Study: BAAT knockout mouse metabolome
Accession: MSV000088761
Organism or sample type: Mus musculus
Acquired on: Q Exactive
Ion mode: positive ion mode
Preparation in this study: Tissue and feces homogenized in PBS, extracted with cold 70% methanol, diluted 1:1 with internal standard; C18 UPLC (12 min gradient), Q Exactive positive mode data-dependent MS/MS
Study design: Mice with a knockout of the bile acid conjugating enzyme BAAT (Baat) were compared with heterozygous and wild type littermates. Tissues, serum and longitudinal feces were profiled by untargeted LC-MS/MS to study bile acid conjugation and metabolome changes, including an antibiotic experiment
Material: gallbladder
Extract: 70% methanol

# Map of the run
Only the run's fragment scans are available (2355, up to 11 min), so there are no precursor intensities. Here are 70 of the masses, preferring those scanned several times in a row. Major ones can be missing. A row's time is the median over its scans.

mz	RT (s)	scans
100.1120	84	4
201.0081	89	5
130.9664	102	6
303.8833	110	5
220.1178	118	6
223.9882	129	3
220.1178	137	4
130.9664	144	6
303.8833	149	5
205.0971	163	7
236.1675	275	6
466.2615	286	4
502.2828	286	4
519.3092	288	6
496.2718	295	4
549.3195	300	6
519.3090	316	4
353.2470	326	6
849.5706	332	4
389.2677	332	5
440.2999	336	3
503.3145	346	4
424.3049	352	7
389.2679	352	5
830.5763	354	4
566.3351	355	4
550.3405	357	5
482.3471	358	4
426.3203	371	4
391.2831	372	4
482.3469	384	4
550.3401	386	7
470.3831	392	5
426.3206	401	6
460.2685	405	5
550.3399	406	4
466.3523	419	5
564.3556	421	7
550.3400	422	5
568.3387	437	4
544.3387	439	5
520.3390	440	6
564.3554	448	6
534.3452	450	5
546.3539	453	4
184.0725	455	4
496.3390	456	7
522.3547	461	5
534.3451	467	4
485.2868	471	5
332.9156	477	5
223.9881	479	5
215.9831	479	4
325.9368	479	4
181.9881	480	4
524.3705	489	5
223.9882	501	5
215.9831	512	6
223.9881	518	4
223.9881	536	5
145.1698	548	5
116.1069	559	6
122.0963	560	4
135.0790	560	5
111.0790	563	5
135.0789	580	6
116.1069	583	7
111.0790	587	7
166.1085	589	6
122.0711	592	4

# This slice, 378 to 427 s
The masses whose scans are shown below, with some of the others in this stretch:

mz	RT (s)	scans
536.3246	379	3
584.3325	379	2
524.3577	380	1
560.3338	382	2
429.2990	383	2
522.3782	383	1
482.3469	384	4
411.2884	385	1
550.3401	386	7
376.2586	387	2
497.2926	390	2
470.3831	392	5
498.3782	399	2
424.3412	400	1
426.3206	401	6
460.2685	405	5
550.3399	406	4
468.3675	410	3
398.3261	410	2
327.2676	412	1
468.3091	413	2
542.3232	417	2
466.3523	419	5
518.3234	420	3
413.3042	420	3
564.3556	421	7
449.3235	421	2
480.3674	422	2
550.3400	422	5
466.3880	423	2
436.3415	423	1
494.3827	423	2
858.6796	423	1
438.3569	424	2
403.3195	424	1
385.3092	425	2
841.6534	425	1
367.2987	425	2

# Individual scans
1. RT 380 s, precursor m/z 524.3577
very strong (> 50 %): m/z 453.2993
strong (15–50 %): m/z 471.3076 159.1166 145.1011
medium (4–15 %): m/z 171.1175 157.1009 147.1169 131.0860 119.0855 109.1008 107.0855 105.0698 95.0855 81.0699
Best ion formula, uncertain: C29H50NO7+. Estimated probability 0.86.
Peak assignments: 81.0699 C6H9+; 95.0855 C7H11+; 105.0698 C8H9+; 107.0855 C8H11+; 109.1008 C8H13+; 119.0855 C9H11+; 131.0860 C10H11+; 145.1011 C11H13+; 147.1169 C11H15+; 157.1009 C12H13+; 159.1166 C12H15+; 171.1175 C13H15+; 453.2993 C29H41O4+

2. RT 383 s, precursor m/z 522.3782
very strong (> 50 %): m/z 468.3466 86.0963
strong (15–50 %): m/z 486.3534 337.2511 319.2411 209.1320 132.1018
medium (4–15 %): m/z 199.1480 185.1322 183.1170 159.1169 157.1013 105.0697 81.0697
Leucocholic acid, CC(C)CC(NC(=O)CCC(C)C1CCC2C3C(O)CC4CC(O)CCC4(C)C3CC(O)C12C)C(=O)O or a close isomer (C30H51NO6, [M+H]+). Estimated probability 0.90.
Peak assignments: 81.0697 C6H9+; 86.0963 C5H12N+; 105.0697 C8H9+; 132.1018 C6H14NO2+; 157.1013 C12H13+; 159.1169 C12H15+; 183.1170 C14H15+; 185.1322 C14H17+; 199.1480 C15H19+; 209.1320 C16H17+; 468.3466 C30H46NO3+ (3 H2O lost)

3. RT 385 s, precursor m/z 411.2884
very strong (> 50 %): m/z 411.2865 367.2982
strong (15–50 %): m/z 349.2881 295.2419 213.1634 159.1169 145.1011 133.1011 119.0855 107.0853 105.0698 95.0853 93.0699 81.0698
Composition C27H39O3+; not identified further. Estimated probability 1.00.
Peak assignments: 81.0698 C6H9+; 93.0699 C7H9+; 95.0853 C7H11+; 105.0698 C8H9+; 107.0853 C8H11+; 119.0855 C9H11+; 133.1011 C10H13+; 145.1011 C11H13+; 159.1169 C12H15+; 213.1634 C16H21+ (C11H18O3 lost); 295.2419 C22H31+ (C5H8O3 lost); 349.2881 C26H37+ (CH2O3 lost); 367.2982 C26H39O+ (CO2 lost); 411.2865 C27H39O3+ (precursor)

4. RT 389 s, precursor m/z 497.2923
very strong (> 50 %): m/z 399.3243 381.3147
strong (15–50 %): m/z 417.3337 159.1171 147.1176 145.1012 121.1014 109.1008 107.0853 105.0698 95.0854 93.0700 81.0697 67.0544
5b-Cyprinol sulfate, CC(CCCC(CO)COS(=O)(=O)O)C1CCC2C3C(O)CC4CC(O)CCC4(C)C3CC(O)C12C or a close isomer (C27H48O8S, [M+H-2H2O]+). Estimated probability 0.92.
Peak assignments: 67.0544 C5H7+; 81.0697 C6H9+; 93.0700 C7H9+; 95.0854 C7H11+; 105.0698 C8H9+; 107.0853 C8H11+; 109.1008 C8H13+; 121.1014 C9H13+; 145.1012 C11H13+; 147.1176 C11H15+; 159.1171 C12H15+; 399.3243 C27H43O2+ (H2O4S lost)
Chance of each structure for C27H48O8S [M+H-2H2O]+: CC(CCCC(C)(O)COS(=O)(=O)O)C1CCC2C3C(O)CC4CC(O)CCC4(C)C3CC(O)C12C (0.07); 5b-Cyprinol sulfate, CC(CCCC(CO)COS(=O)(=O)O)C1CCC2C3C(O)CC4CC(O)CCC4(C)C3CC(O)C12C (0.07); none of these (0.86)

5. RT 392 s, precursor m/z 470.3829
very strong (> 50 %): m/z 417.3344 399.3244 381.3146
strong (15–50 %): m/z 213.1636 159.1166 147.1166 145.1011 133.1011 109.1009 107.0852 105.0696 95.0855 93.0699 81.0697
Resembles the [M+NH4]+ spectrum of trihydroxycholestanoic acid (CC(CCCC(C)C1CCC2C3C(O)CC4CC(O)CCC4(C)C3CC(O)C12C)C(=O)O, m/z 468.3684); the precursor differs by +H2. So [M+NH4]+ of C27H48O5. The formula is firmer than the structure.
Peak assignments: 81.0697 C6H9+; 93.0699 C7H9+; 95.0855 C7H11+; 105.0696 C8H9+; 107.0852 C8H11+; 109.1009 C8H13+; 133.1011 C10H13+; 145.1011 C11H13+; 147.1166 C11H15+; 159.1166 C12H15+; 213.1636 C16H21+; 381.3146 C27H41O+; 399.3244 C27H43O2+; 417.3344 C27H45O3+ (2 H2O + NH3 lost)

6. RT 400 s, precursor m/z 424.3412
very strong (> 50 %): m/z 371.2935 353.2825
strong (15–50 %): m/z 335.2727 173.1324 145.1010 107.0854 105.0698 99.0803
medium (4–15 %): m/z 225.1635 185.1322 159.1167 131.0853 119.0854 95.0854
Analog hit: trihydroxycholestanoic acid | CC(CCCC(C)C1CCC2C3C(O)CC4CC(O)CCC4(C)C3CC(O)C12C)C(=O)O | [M+NH4]+ | delta -44.0262 | -C2H4O. That gives C25H42O4 ([M+NH4]+). The scaffold is a hypothesis.
Peak assignments: 95.0854 C7H11+; 105.0698 C8H9+; 107.0854 C8H11+; 119.0854 C9H11+; 131.0853 C10H11+; 145.1010 C11H13+; 159.1167 C12H15+; 173.1324 C13H17+; 185.1322 C14H17+; 225.1635 C17H21+; 335.2727 C25H35+; 353.2825 C25H37O+; 371.2935 C25H39O2+ (2 H2O + NH3 lost)

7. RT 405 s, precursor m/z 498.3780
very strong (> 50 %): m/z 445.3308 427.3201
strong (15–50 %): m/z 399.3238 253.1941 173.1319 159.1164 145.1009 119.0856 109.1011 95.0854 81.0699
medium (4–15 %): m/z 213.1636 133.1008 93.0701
Likely formula C28H48O6 ([M+NH4]+, ion C28H52NO6+). Estimated probability 0.99.
Peak assignments: 81.0699 C6H9+; 93.0701 C7H9+; 95.0854 C7H11+; 109.1011 C8H13+; 119.0856 C9H11+; 133.1008 C10H13+; 145.1009 C11H13+; 159.1164 C12H15+; 173.1319 C13H17+; 213.1636 C16H21+; 253.1941 C19H25+; 427.3201 C28H43O3+; 445.3308 C28H45O4+ (2 H2O + NH3 lost)
Chance of each structure for C28H48O6 [M+NH4]+: CC(C)C(CCC(C)C1CCC2C3C(O)CC4CC(O)C(O)CC4(C)C3CC(O)C12C)C(=O)O (0.08); CC(CCC(C)(O)C(C)C(=O)O)C1CCC2C3C(O)CC4CC(O)CCC4(C)C3CC(O)C12C (0.06); none of these (0.86)

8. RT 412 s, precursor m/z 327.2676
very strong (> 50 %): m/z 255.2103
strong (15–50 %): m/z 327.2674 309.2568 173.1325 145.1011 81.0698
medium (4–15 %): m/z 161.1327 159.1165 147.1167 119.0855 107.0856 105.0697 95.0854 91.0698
Composition C23H35O+; not identified further. Estimated probability 1.00.
Peak assignments: 81.0698 C6H9+; 95.0854 C7H11+; 105.0697 C8H9+; 107.0856 C8H11+; 119.0855 C9H11+; 145.1011 C11H13+ (C12H22O lost); 147.1167 C11H15+ (C12H20O lost); 159.1165 C12H15+ (C11H20O lost); 161.1327 C12H17+ (C11H18O lost); 173.1325 C13H17+ (C10H18O lost); 255.2103 C19H27+ (C4H8O lost); 309.2568 C23H33+ (H2O lost); 327.2674 C23H35O+ (precursor)

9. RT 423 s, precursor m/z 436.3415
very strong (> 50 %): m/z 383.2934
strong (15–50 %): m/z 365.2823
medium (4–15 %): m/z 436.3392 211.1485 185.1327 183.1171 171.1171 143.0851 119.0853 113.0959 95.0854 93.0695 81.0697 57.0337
Likely formula C26H42O4 ([M+NH4]+, ion C26H46NO4+). Estimated probability 0.72.
Peak assignments: 57.0337 C3H5O+; 81.0697 C6H9+; 93.0695 C7H9+; 95.0854 C7H11+; 113.0959 C7H13O+; 119.0853 C9H11+; 143.0851 C11H11+; 171.1171 C13H15+; 183.1171 C14H15+; 185.1327 C14H17+; 211.1485 C16H19+; 365.2823 C26H37O+; 383.2934 C26H39O2+ (2 H2O + NH3 lost); 436.3392 C26H46NO4+ (precursor)
Chance of each structure for C26H42O4 [M+NH4]+: CCC(=O)CCC(C)C1CCC2C3C(O)CC4CC(=O)CCC4(C)C3CC(O)C12C (in silico) (0.15); CC12CCC3C(C(CCCCCCC(=O)O)CC4CC(=O)CCC43C)C1CCC2O (0.04); none of these (0.81)

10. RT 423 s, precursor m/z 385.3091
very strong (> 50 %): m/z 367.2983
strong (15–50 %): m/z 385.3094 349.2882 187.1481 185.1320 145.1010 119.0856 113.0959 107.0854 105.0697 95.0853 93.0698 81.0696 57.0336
Composition C26H41O2+; not identified further. Estimated probability 0.99. Class: Steroids and steroid derivatives.
Peak assignments: 57.0336 C3H5O+; 81.0696 C6H9+; 93.0698 C7H9+; 95.0853 C7H11+; 105.0697 C8H9+; 107.0854 C8H11+; 113.0959 C7H13O+; 119.0856 C9H11+; 145.1010 C11H13+; 185.1320 C14H17+; 187.1481 C14H19+ (C12H22O2 lost); 349.2882 C26H37+ (2 H2O lost); 367.2983 C26H39O+ (H2O lost); 385.3094 C26H41O2+ (precursor)

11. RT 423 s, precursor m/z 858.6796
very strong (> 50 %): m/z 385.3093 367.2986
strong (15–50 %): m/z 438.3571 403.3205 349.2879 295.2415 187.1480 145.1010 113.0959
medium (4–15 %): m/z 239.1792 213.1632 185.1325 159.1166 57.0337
[2M+NH4]+ of C26H44O4; a weak lead is CCC(=O)CCC(C)C1CCC2C3C(O)CC4CC(O)CCC4(C)C3CC(O)C12C or something close to it. Estimated probability 0.50. Class: Steroids and steroid derivatives. Another ion of the same compound would help confirm this.
Peak assignments: 57.0337 C3H5O+; 113.0959 C7H13O+; 145.1010 C11H13+; 159.1166 C12H15+; 185.1325 C14H17+; 187.1480 C14H19+; 213.1632 C16H21+; 239.1792 C18H23+; 295.2415 C22H31+; 349.2879 C26H37+; 367.2986 C26H39O+; 385.3093 C26H41O2+; 403.3205 C26H43O3+; 438.3571 C26H48NO4+

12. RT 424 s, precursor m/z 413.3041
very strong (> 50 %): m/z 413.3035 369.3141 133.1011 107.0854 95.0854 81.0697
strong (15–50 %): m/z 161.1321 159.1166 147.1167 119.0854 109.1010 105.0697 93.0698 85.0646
Composition C27H41O3+; not identified further. Possibly formed in the source. Estimated probability 0.99.
Peak assignments: 81.0697 C6H9+; 85.0646 C5H9O+; 93.0698 C7H9+; 95.0854 C7H11+; 105.0697 C8H9+; 107.0854 C8H11+; 109.1010 C8H13+; 119.0854 C9H11+; 133.1011 C10H13+; 147.1167 C11H15+; 159.1166 C12H15+; 161.1321 C12H17+; 369.3141 C26H41O+ (CO2 lost); 413.3035 C27H41O3+ (precursor)

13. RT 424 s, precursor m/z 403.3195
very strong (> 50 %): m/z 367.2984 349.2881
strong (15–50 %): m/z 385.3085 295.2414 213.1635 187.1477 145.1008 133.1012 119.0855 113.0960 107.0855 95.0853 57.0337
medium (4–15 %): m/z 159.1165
Comes out with scan 11, and the two masses fit one molecule, C26H44O4, as [2M+NH4]+ there and [M+H-H2O]+ here. So this ion is probably C26H43O3+.
Peak assignments: 57.0337 C3H5O+; 95.0853 C7H11+; 107.0855 C8H11+; 113.0960 C7H13O+; 119.0855 C9H11+; 133.1012 C10H13+; 145.1008 C11H13+; 159.1165 C12H15+; 187.1477 C14H19+; 213.1635 C16H21+ (C10H22O3 lost); 349.2881 C26H37+ (3 H2O lost); 367.2984 C26H39O+ (2 H2O lost); 385.3085 C26H41O2+ (H2O lost)

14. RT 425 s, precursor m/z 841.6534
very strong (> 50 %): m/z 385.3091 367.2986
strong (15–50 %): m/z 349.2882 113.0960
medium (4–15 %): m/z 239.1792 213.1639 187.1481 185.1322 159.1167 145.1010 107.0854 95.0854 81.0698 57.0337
Comes out with scan 11, and the two masses fit one molecule, C26H44O4, as [2M+NH4]+ there and [2M+H]+ here. That would make the ion C52H89O8+.
Peak assignments: 57.0337 C3H5O+; 81.0698 C6H9+; 95.0854 C7H11+; 107.0854 C8H11+; 113.0960 C7H13O+; 145.1010 C11H13+; 159.1167 C12H15+; 185.1322 C14H17+; 187.1481 C14H19+; 213.1639 C16H21+; 239.1792 C18H23+; 349.2882 C26H37+; 367.2986 C26H39O+; 385.3091 C26H41O2+

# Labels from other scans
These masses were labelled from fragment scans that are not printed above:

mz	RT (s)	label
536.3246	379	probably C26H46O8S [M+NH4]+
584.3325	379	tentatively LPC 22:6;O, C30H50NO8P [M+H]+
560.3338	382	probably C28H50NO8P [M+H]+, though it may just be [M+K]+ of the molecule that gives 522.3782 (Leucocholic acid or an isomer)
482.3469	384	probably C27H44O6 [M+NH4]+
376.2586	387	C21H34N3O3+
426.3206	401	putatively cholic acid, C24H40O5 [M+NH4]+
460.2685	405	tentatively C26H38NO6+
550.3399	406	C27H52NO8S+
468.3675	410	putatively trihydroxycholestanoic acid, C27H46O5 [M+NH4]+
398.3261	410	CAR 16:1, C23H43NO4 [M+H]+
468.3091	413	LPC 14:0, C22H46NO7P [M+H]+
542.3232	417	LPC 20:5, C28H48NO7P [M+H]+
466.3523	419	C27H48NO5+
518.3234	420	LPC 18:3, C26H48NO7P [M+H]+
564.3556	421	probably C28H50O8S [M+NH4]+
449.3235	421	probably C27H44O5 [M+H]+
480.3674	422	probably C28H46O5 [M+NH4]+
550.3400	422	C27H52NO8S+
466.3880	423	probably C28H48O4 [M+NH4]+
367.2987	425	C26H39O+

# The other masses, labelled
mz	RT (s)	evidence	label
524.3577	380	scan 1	tentatively C29H50NO7+
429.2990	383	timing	probably [M+H-2H2O]+ of the molecule that gives 482.3469 (C27H44O6)
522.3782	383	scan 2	Leucocholic acid or an isomer, C30H51NO6 [M+H]+
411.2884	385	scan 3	C27H39O3+
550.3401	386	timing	probably [M+NH4]+ of the molecule that gives 497.2926 (5b-Cyprinol sulfate or an isomer)
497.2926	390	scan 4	5b-Cyprinol sulfate or an isomer, C27H48O8S [M+H-2H2O]+
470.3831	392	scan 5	probably C27H48O5 [M+NH4]+
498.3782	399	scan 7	probably C28H48O6 [M+NH4]+
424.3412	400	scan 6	probably C25H42O4 [M+NH4]+
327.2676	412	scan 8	C23H35O+
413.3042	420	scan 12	C27H41O3+
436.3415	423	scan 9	probably C26H42O4 [M+NH4]+
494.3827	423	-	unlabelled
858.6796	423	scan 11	tentatively CCC(=O)CCC(C)C1CCC2C3C(O)CC4CC(O)CCC4(C)C3CC(O)C12C or an isomer, C26H44O4 [2M+NH4]+
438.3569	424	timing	probably [M+NH4]+ of the molecule that gives 858.6796 (C26H44O4)
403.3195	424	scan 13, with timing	probably [M+H-H2O]+ of the molecule that gives 858.6796 (C26H44O4)
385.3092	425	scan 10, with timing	probably [M+H-2H2O]+ of the molecule that gives 858.6796 (C26H44O4)
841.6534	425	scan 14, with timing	probably [2M+H]+ of the molecule that gives 858.6796 (C26H44O4)

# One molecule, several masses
- At 384 s, 2 masses probably come from one molecule, C27H44O6: 482.3469 [M+NH4]+ and 429.2990 [M+H-2H2O]+.
- At 390 s, 2 masses probably come from one molecule, 5b-Cyprinol sulfate or an isomer (C27H48O8S): 497.2926 [M+H-2H2O]+ and 550.3401 [M+NH4]+.
- At 423 s, 5 masses probably come from one molecule, tentatively CCC(=O)CCC(C)C1CCC2C3C(O)CC4CC(O)CCC4(C)C3CC(O)C12C or an isomer (C26H44O4): 858.6796 [2M+NH4]+, 438.3569 [M+NH4]+, 403.3195 [M+H-H2O]+, 385.3092 [M+H-2H2O]+ and 841.6534 [2M+H]+.